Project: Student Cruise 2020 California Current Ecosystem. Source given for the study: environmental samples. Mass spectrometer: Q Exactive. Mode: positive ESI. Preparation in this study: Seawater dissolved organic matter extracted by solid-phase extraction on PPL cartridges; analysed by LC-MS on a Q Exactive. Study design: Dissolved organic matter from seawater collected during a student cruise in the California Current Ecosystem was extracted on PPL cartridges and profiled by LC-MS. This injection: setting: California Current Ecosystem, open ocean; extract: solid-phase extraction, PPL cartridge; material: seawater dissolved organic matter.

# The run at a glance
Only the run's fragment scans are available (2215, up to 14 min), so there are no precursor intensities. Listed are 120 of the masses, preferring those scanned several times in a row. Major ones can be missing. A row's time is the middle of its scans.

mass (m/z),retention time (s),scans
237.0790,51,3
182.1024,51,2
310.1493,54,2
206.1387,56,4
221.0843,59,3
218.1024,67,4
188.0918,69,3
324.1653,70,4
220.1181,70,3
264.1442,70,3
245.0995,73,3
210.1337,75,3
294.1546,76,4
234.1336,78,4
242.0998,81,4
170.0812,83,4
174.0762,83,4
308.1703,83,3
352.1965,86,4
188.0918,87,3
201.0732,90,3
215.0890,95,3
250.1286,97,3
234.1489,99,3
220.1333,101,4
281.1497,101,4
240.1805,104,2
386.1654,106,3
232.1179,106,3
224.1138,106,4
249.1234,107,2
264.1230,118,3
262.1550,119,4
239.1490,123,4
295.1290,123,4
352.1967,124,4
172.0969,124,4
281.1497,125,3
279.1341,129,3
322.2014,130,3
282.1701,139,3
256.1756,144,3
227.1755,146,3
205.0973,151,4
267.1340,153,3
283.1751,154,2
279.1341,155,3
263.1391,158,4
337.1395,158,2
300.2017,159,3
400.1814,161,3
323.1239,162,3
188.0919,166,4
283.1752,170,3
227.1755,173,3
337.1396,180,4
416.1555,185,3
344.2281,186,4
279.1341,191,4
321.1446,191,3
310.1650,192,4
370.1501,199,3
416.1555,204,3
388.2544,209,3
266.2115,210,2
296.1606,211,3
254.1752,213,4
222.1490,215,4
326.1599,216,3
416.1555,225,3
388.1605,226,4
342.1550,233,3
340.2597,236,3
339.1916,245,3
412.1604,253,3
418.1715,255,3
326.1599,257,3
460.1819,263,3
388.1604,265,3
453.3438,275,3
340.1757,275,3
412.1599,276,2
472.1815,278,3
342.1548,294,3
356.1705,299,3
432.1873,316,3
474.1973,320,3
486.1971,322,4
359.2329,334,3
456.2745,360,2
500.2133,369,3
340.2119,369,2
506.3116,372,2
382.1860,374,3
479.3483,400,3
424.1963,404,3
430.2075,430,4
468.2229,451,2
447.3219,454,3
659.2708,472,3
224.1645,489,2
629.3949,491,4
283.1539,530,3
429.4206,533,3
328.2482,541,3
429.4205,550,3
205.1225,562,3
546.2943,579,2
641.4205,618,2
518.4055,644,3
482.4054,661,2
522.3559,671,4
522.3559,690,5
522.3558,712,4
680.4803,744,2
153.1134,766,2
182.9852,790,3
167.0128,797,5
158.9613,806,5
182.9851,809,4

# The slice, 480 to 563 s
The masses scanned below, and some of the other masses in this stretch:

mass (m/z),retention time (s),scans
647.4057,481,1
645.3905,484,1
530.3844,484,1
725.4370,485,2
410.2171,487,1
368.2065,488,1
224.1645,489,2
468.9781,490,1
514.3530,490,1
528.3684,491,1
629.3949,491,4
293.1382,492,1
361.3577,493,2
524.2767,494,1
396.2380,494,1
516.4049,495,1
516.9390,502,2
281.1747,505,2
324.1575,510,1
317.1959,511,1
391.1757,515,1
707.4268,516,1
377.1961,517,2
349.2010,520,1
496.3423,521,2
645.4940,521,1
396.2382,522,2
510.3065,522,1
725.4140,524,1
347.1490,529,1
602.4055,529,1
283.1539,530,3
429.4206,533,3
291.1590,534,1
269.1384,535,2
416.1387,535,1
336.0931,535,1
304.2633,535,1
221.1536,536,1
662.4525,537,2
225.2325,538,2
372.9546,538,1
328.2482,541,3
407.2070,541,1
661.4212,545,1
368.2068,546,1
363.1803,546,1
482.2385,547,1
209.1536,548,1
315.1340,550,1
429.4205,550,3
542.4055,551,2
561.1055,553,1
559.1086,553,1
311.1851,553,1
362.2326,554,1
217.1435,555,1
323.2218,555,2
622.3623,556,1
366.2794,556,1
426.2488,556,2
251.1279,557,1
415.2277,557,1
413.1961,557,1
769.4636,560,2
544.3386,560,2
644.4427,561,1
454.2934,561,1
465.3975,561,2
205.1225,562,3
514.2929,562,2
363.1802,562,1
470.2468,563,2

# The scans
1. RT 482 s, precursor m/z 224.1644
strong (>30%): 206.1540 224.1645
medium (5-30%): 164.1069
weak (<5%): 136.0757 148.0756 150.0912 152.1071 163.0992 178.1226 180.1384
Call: Likely formula C13H21NO2 ([M+H]+, ion C13H22NO2+).
Peak formulas, by exact mass: 224.1645: precursor; 206.1540: C13H20NO+ (H2O lost); 178.1226: C11H16NO+ (C2H6O lost); 164.1069: C10H14NO+ (C3H8O lost); 152.1071: C9H14NO+ (C4H8O lost)

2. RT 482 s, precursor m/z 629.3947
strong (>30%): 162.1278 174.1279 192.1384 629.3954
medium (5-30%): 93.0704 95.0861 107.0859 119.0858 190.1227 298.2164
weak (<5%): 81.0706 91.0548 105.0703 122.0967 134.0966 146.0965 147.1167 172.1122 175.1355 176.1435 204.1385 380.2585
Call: By mass alone: 174.1279 C12H16N+, 162.1278 C11H16N+, 119.0858 C9H11+, 107.0859 C8H11+, 95.0861 C7H11+, 93.0704 C7H9+.

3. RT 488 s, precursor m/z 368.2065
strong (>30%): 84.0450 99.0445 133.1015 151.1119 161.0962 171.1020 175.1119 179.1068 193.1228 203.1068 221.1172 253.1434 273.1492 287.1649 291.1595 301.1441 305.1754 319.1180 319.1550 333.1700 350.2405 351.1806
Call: Ion formula C19H30NO6+; adduct and structure open.
Peak formulas, by exact mass: 351.1806: C19H27O6+ (NH3 lost); 333.1700: C19H25O5+ (H2O + NH3 lost); 319.1550: C18H23O5+; 305.1754: C18H25O4+ (CH5NO2 lost); 301.1441: C18H21O4+; 291.1595: C17H23O4+ (C2H7NO2 lost); 287.1649: C18H23O3+; 273.1492: C17H21O3+; 253.1434: C14H21O4+; 221.1172: C13H17O3+; 203.1068: C13H15O2+; 193.1228: C12H17O2+; 179.1068: C11H15O2+; 175.1119: C12H15O+; 171.1020: C9H15O3+; 161.0962: C11H13O+; 151.1119: C10H15O+; 133.1015: C10H13+; 99.0445: C5H7O2+

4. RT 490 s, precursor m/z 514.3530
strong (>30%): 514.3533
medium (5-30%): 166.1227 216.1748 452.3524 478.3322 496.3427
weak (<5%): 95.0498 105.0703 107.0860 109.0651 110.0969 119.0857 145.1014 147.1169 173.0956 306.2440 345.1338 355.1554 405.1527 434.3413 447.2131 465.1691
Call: Ion formula C31H48NO5+; adduct and structure open.
Peak formulas, by exact mass: 514.3533: precursor; 496.3427: C31H46NO4+ (H2O lost); 478.3322: C31H44NO3+ (2 H2O lost); 452.3524: C30H46NO2+ (CH2O3 lost); 434.3413: C27H46O4+•; 306.2440: C19H32NO2+; 216.1748: C15H22N+; 166.1227: C10H16NO+; 147.1169: C11H15+; 145.1014: C11H13+; 119.0857: C9H11+; 110.0969: C7H12N+; 107.0860: C8H11+; 105.0703: C8H9+; 95.0498: C6H7O+

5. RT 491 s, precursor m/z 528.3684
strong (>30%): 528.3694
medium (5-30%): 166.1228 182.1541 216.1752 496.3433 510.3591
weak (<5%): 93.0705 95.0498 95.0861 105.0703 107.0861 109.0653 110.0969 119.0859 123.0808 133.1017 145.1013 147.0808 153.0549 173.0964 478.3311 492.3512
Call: Ion formula C32H50NO5+; adduct and structure open.
Peak formulas, by exact mass: 528.3694: precursor; 510.3591: C32H48NO4+ (H2O lost); 496.3433: C31H46NO4+ (CH4O lost); 216.1752: C15H22N+; 182.1541: C11H20NO+; 173.0964: C12H13O+; 166.1228: C10H16NO+; 153.0549: C8H9O3+; 147.0808: C10H11O+; 145.1013: C11H13+; 133.1017: C10H13+; 123.0808: C8H11O+; 119.0859: C9H11+; 110.0969: C7H12N+; 109.0653: C7H9O+; 107.0861: C8H11+; 105.0703: C8H9+; 95.0861: C7H11+; 95.0498: C6H7O+; 93.0705: C7H9+

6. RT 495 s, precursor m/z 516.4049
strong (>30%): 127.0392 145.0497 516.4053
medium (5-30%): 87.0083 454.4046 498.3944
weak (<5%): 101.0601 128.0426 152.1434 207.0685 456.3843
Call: Formula only (level 4): ion C32H54NO4+; adduct uncertain.
Peak formulas, by exact mass: 516.4053: precursor; 498.3944: C32H52NO3+ (H2O lost); 456.3843: C30H50NO2+ (C2H4O2 lost); 454.4046: C31H52NO+ (CH2O3 lost); 145.0497: C6H9O4+; 127.0392: C6H7O3+; 87.0083: C3H3O3+

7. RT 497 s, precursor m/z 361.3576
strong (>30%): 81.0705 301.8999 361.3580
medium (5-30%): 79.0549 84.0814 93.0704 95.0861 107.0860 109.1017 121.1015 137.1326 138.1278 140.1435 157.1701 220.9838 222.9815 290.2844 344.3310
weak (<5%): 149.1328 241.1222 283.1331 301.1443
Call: Likely formula C24H44N2 ([M+H]+, ion C24H45N2+).
Structure candidates for C24H44N2 [M+H]+, most likely first: CC(C)=CCCC(C)=CCCC(C)=CCN(CC=C(C)C)CCCCN (in silico) 0.21; other 0.79
Peak formulas, by exact mass: 361.3580: precursor; 290.2844: C20H36N+ (C4H9N lost); 157.1701: C9H21N2+; 149.1328: C11H17+; 140.1435: C9H18N+; 138.1278: C9H16N+; 137.1326: C10H17+; 121.1015: C9H13+; 109.1017: C8H13+; 107.0860: C8H11+; 95.0861: C7H11+; 93.0704: C7H9+; 84.0814: C5H10N+; 81.0705: C6H9+; 79.0549: C6H7+

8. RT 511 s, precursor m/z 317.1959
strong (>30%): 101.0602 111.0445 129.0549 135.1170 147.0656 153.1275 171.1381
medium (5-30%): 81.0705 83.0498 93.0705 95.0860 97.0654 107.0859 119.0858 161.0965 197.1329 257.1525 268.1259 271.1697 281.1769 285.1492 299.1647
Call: Likely formula C16H28O6 ([M+H]+, ion C16H29O6+).
Peak formulas, by exact mass: 197.1329: C15H17+; 171.1381: C10H19O2+; 161.0965: C11H13O+; 153.1275: C10H17O+; 147.0656: C6H11O4+; 135.1170: C10H15+; 129.0549: C6H9O3+; 119.0858: C9H11+; 111.0445: C6H7O2+; 107.0859: C8H11+; 101.0602: C5H9O2+; 97.0654: C6H9O+; 95.0860: C7H11+; 93.0705: C7H9+; 83.0498: C5H7O+; 81.0705: C6H9+

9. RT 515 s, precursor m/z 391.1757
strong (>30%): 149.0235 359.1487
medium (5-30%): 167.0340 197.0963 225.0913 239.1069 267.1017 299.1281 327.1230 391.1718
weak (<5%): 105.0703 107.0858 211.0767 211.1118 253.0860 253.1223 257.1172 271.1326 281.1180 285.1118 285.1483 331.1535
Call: Ion formula C21H27O7+; adduct and structure open. Possibly formed in the source.
Peak formulas, by exact mass: 391.1718: precursor; 327.1230: C19H19O5+; 299.1281: C18H19O4+ (C3H8O3 lost); 257.1172: C16H17O3+; 253.1223: C17H17O2+; 239.1069: C16H15O2+; 225.0913: C15H13O2+; 211.1118: C15H15O+; 197.0963: C14H13O+; 167.0340: C8H7O4+; 149.0235: C8H5O3+

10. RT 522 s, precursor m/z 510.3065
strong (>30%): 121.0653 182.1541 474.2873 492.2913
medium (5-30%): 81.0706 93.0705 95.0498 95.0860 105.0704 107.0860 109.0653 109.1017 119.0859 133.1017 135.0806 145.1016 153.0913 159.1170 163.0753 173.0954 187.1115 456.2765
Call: Ion formula C27H44NO8+; adduct and structure open.
Peak formulas, by exact mass: 474.2873: C27H40NO6+ (2 H2O lost); 456.2765: C27H38NO5+ (3 H2O lost); 187.1115: C13H15O+; 182.1541: C11H20NO+; 163.0753: C10H11O2+; 159.1170: C12H15+; 153.0913: C9H13O2+; 145.1016: C11H13+; 135.0806: C9H11O+; 133.1017: C10H13+; 121.0653: C8H9O+; 119.0859: C9H11+; 109.1017: C8H13+; 109.0653: C7H9O+; 107.0860: C8H11+; 105.0704: C8H9+; 95.0860: C7H11+; 95.0498: C6H7O+; 93.0705: C7H9+; 81.0706: C6H9+

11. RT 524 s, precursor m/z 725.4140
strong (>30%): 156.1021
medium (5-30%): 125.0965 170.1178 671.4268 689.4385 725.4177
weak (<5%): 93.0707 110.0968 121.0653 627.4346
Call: By mass alone: 170.1178 C9H16NO2+, 156.1021 C8H14NO2+, 125.0965 C8H13O+.

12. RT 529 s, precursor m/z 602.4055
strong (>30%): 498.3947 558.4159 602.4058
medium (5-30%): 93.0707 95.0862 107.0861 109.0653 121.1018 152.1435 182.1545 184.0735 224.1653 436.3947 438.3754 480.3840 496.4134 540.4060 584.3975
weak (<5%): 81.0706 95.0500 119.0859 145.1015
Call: Best ion formula, uncertain: C35H56NO7+.
Peak formulas, by exact mass: 602.4058: precursor; 584.3975: C35H54NO6+ (H2O lost); 558.4159: C34H56NO5+ (CO2 lost); 540.4060: C34H54NO4+ (CH2O3 lost); 498.3947: C32H52NO3+; 480.3840: C32H50NO2+; 438.3754: C30H48NO+; 436.3947: C31H50N+; 224.1653: C13H22NO2+; 182.1545: C11H20NO+; 152.1435: C10H18N+; 145.1015: C11H13+; 121.1018: C9H13+; 119.0859: C9H11+; 109.0653: C7H9O+; 107.0861: C8H11+; 95.0862: C7H11+; 95.0500: C6H7O+; 93.0707: C7H9+; 81.0706: C6H9+

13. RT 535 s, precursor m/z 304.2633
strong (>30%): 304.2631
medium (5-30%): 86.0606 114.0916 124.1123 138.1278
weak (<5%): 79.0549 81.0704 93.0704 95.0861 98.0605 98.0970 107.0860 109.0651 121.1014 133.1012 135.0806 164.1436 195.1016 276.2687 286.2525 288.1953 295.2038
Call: Likely formula C20H33NO ([M+H]+, ion C20H34NO+).
Peak formulas, by exact mass: 304.2631: precursor; 276.2687: C19H34N+ (CO lost); 164.1436: C11H18N+; 138.1278: C9H16N+; 135.0806: C9H11O+; 133.1012: C10H13+; 124.1123: C8H14N+; 121.1014: C9H13+; 114.0916: C6H12NO+; 109.0651: C7H9O+; 107.0860: C8H11+; 98.0970: C6H12N+; 98.0605: C5H8NO+; 95.0861: C7H11+; 93.0704: C7H9+; 86.0606: C4H8NO+; 81.0704: C6H9+; 79.0549: C6H7+

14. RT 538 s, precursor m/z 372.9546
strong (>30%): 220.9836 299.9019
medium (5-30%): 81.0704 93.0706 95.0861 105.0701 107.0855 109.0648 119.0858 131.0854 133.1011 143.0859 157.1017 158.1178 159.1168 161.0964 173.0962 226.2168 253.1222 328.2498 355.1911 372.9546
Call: Likely formula C13H14Br2N2O ([M+H]+, ion C13H15Br2N2O+). Likely class: Indoles and derivatives.
Peak formulas, by exact mass: 372.9546: precursor; 299.9019: C10H8Br2N+ (C3H7NO lost); 220.9836: C10H8BrN+•; 173.0962: C12H13O+; 161.0964: C11H13O+; 159.1168: C12H15+; 157.1017: C12H13+; 143.0859: C11H11+; 133.1011: C10H13+; 131.0854: C10H11+; 119.0858: C9H11+; 109.0648: C7H9O+; 107.0855: C8H11+; 105.0701: C8H9+; 95.0861: C7H11+; 93.0706: C7H9+; 81.0704: C6H9+

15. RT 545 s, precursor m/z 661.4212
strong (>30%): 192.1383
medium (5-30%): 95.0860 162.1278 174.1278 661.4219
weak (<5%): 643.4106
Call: Formula C33H53FN8O5 ([M+H]+), rings plus double bonds: 11. No structure assigned.
Peak formulas, by exact mass: 661.4219: precursor; 643.4106: C33H52FN8O4+ (H2O lost); 174.1278: C12H16N+; 162.1278: C11H16N+; 95.0860: C7H11+

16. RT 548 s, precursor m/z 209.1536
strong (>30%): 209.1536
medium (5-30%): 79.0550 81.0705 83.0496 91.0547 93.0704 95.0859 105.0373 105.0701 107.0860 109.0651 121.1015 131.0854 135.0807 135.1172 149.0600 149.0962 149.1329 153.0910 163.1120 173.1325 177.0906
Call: Likely formula C13H20O2 ([M+H]+, ion C13H21O2+).
Structure candidates for C13H20O2 [M+H]+, most likely first: CC(=O)C=CC12OC1(C)CCCC2(C)C 0.12; CC1=CC(=O)CC(C)(C)C1C=CC(C)O 0.06; other 0.82
Peak formulas, by exact mass: 209.1536: precursor; 173.1325: C13H17+ (2 H2O lost); 163.1120: C11H15O+ (C2H6O lost); 153.0910: C9H13O2+ (C4H8 lost); 149.1329: C11H17+ (C2H4O2 lost); 149.0962: C10H13O+ (C3H8O lost); 135.1172: C10H15+ (C3H6O2 lost); 135.0807: C9H11O+ (C4H10O lost); 131.0854: C10H11+; 121.1015: C9H13+ (C4H8O2 lost); 109.0651: C7H9O+; 107.0860: C8H11+; 105.0701: C8H9+; 95.0859: C7H11+; 93.0704: C7H9+; 91.0547: C7H7+; 83.0496: C5H7O+; 81.0705: C6H9+; 79.0550: C6H7+

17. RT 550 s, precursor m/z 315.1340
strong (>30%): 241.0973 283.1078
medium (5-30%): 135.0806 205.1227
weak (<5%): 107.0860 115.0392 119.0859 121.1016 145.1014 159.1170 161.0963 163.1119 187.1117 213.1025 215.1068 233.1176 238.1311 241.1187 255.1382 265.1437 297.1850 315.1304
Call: Likely formula C17H18N2O4 ([M+H]+, ion C17H19N2O4+).
Peak formulas, by exact mass: 283.1078: C16H15N2O3+ (CH4O lost); 241.0973: C14H13N2O2+ (C3H6O2 lost); 213.1025: C13H13N2O+; 205.1227: C13H17O2+; 187.1117: C13H15O+; 145.1014: C11H13+; 135.0806: C9H11O+

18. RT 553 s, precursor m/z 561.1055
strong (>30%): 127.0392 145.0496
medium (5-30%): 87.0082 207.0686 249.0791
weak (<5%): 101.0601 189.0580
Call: By mass alone: 127.0392 C6H7O3+, 87.0082 C3H3O3+.

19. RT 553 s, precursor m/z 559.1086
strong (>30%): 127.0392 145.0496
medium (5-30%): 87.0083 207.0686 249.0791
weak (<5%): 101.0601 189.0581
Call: By mass alone: 127.0392 C6H7O3+, 87.0083 C3H3O3+. Candidate ion formulas, none certain: C18H29N2O14P2+ 0.09.

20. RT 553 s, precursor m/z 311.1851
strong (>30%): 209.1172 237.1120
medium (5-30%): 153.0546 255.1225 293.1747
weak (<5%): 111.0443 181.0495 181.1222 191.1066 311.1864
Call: Likely formula C17H26O5 ([M+H]+, ion C17H27O5+).
Peak formulas, by exact mass: 311.1864: precursor; 237.1120: C13H17O4+ (C4H10O lost); 209.1172: C12H17O3+; 191.1066: C12H15O2+; 181.0495: C9H9O4+; 153.0546: C8H9O3+; 111.0443: C6H7O2+

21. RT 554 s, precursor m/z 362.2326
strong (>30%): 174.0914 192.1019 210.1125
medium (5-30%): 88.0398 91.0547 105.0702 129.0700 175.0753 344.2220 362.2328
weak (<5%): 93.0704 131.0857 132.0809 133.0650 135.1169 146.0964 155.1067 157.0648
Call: Likely formula C21H31NO4 ([M+H]+, ion C21H32NO4+).
Peak formulas, by exact mass: 362.2328: precursor; 210.1125: C11H16NO3+; 192.1019: C11H14NO2+; 175.0753: C11H11O2+; 174.0914: C11H12NO+; 129.0700: C10H9+; 105.0702: C8H9+; 91.0547: C7H7+; 88.0398: C3H6NO2+

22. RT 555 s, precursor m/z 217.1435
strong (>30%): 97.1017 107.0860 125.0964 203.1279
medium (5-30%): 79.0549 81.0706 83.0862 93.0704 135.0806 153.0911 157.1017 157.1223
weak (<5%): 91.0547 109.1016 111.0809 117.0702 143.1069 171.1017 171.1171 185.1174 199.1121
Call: Likely Dimethyl azelate, COC(=O)CCCCCCCC(=O)OC (C11H20O4, [M+H]+).
Structure candidates for C11H20O4 [M+H]+, most likely first: Dimethyl azelate, COC(=O)CCCCCCCC(=O)OC 0.71; 10-Methoxy-10-oxodecanoic acid, COC(=O)CCCCCCCCC(=O)O 0.04; other 0.25
Peak formulas, by exact mass: 203.1279: C10H19O4+ (CH2 lost); 185.1174: C10H17O3+ (CH4O lost); 171.1017: C9H15O3+ (C2H6O lost); 157.1223: C9H17O2+ (piece *CCCCCCCC(=O)OC); 153.0911: C9H13O2+; 135.0806: C9H11O+; 125.0964: C8H13O+ (C3H8O3 lost); 107.0860: C8H11+; 97.1017: C7H13+; 93.0704: C7H9+; 83.0862: C6H11+; 81.0706: C6H9+; 79.0549: C6H7+

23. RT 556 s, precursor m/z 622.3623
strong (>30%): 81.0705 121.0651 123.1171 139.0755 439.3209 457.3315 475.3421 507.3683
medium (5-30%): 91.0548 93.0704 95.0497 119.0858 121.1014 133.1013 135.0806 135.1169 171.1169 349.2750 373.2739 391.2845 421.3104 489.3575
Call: Best ion formula, uncertain: C30H56NO10S+.
Peak formulas, by exact mass: 475.3421: C29H47O5+; 457.3315: C29H45O4+; 439.3209: C29H43O3+; 421.3104: C29H41O2+; 391.2845: C24H39O4+; 349.2750: C22H37O3+; 171.1169: C13H15+; 139.0755: C8H11O2+; 135.1169: C10H15+; 135.0806: C9H11O+; 133.1013: C10H13+; 123.1171: C9H15+; 121.1014: C9H13+; 121.0651: C8H9O+; 119.0858: C9H11+; 95.0497: C6H7O+; 93.0704: C7H9+; 91.0548: C7H7+; 81.0705: C6H9+

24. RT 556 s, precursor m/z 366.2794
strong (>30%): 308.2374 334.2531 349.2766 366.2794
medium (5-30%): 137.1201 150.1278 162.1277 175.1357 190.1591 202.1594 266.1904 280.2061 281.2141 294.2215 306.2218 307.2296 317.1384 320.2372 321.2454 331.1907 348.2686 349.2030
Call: Likely formula C25H35NO ([M+H]+, ion C25H36NO+).
Structure candidates for C25H35NO [M+H]+, most likely first: CC1=C2CC34CCC(C)C2(CC1)C3(C)CC#CCC1CCCC12C[N+]2([O-])C4 (in silico) 0.13; other 0.87
Peak formulas, by exact mass: 366.2794: precursor; 349.2766: C25H35N+•; 334.2531: C24H32N+ (CH4O lost); 321.2454: C23H31N+•; 308.2374: C22H30N+ (C3H6O lost); 306.2218: C22H28N+ (C3H8O lost); 280.2061: C20H26N+ (C5H10O lost); 266.1904: C19H24N+; 202.1594: C14H20N+; 190.1591: C13H20N+; 162.1277: C11H16N+; 150.1278: C10H16N+

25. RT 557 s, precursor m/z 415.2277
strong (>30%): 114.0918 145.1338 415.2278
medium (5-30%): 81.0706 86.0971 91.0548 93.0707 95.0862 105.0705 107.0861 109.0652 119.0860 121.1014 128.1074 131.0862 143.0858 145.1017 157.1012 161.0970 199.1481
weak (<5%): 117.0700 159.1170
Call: By mass alone: 157.1012 C12H13+, 145.1338 C7H17N2O+, 145.1017 C11H13+, 143.0858 C11H11+, 131.0862 C10H11+, 128.1074 C7H14NO+, 121.1014 C9H13+, 119.0860 C9H11+, 114.0918 C6H12NO+, 109.0652 C7H9O+, 107.0861 C8H11+, 105.0705 C8H9+, 95.0862 C7H11+, 93.0707 C7H9+, 91.0548 C7H7+, 86.0971 C5H12N+, 81.0706 C6H9+. Possible markers: 86.0971 (leucine or isoleucine immonium).

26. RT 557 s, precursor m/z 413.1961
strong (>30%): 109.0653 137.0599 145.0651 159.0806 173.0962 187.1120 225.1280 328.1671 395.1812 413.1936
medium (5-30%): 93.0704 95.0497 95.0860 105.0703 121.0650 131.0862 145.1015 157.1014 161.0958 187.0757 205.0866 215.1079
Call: By mass alone: 159.0806 C11H11O+, 157.1014 C12H13+, 145.1015 C11H13+, 131.0862 C10H11+, 121.0650 C8H9O+, 109.0653 C7H9O+, 105.0703 C8H9+, 95.0860 C7H11+, 95.0497 C6H7O+, 93.0704 C7H9+.

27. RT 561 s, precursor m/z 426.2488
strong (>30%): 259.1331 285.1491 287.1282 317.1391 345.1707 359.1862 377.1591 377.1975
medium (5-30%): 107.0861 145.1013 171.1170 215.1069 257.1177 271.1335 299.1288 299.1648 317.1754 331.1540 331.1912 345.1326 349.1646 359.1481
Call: Likely formula C22H32O7 ([M+NH4]+, ion C22H36NO7+).

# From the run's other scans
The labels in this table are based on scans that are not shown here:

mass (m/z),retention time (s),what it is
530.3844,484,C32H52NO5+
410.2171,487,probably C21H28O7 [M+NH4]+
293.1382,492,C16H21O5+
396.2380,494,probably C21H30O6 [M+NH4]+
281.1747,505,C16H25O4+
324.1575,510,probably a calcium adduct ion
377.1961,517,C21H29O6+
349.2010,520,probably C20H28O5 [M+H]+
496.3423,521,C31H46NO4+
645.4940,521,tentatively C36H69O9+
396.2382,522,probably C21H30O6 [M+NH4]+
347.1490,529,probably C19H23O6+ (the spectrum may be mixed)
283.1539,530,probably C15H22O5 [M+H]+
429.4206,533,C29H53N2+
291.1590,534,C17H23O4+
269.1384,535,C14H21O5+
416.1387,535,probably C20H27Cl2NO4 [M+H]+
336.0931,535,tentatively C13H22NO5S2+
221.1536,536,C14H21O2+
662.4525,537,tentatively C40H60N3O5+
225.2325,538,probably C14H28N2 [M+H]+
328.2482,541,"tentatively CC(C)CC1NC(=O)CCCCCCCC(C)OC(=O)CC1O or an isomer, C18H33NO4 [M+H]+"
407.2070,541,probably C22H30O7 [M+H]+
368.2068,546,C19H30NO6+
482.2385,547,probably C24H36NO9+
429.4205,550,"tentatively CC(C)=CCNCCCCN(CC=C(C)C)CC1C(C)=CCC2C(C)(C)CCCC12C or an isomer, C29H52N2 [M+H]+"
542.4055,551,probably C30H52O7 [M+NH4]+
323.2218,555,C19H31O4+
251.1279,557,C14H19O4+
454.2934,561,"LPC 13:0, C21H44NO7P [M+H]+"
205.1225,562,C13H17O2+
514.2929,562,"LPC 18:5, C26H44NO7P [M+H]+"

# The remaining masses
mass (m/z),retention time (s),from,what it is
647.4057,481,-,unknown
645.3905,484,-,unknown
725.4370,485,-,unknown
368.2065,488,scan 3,C19H30NO6+
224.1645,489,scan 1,probably C13H21NO2 [M+H]+
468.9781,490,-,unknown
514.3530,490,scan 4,C31H48NO5+
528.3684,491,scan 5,C32H50NO5+
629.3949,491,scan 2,unknown
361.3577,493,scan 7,probably C24H44N2 [M+H]+
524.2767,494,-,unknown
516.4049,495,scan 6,C32H54NO4+
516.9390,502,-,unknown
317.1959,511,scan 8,probably C16H28O6 [M+H]+
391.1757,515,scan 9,C21H27O7+
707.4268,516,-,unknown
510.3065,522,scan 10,C27H44NO8+
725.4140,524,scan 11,unknown
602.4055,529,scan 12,tentatively C35H56NO7+
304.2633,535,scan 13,probably C20H33NO [M+H]+
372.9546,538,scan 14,probably C13H14Br2N2O [M+H]+
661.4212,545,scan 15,probably C33H53FN8O5 [M+H]+
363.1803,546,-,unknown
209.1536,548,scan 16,probably C13H20O2 [M+H]+
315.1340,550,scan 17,probably C17H18N2O4 [M+H]+
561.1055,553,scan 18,unknown
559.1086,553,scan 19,unknown
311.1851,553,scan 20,probably C17H26O5 [M+H]+
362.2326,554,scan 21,probably C21H31NO4 [M+H]+
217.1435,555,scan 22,"likely Dimethyl azelate, C11H20O4 [M+H]+"
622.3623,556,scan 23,tentatively C30H56NO10S+
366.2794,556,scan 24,probably C25H35NO [M+H]+
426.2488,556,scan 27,probably C22H32O7 [M+NH4]+
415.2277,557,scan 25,unknown
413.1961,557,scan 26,unknown
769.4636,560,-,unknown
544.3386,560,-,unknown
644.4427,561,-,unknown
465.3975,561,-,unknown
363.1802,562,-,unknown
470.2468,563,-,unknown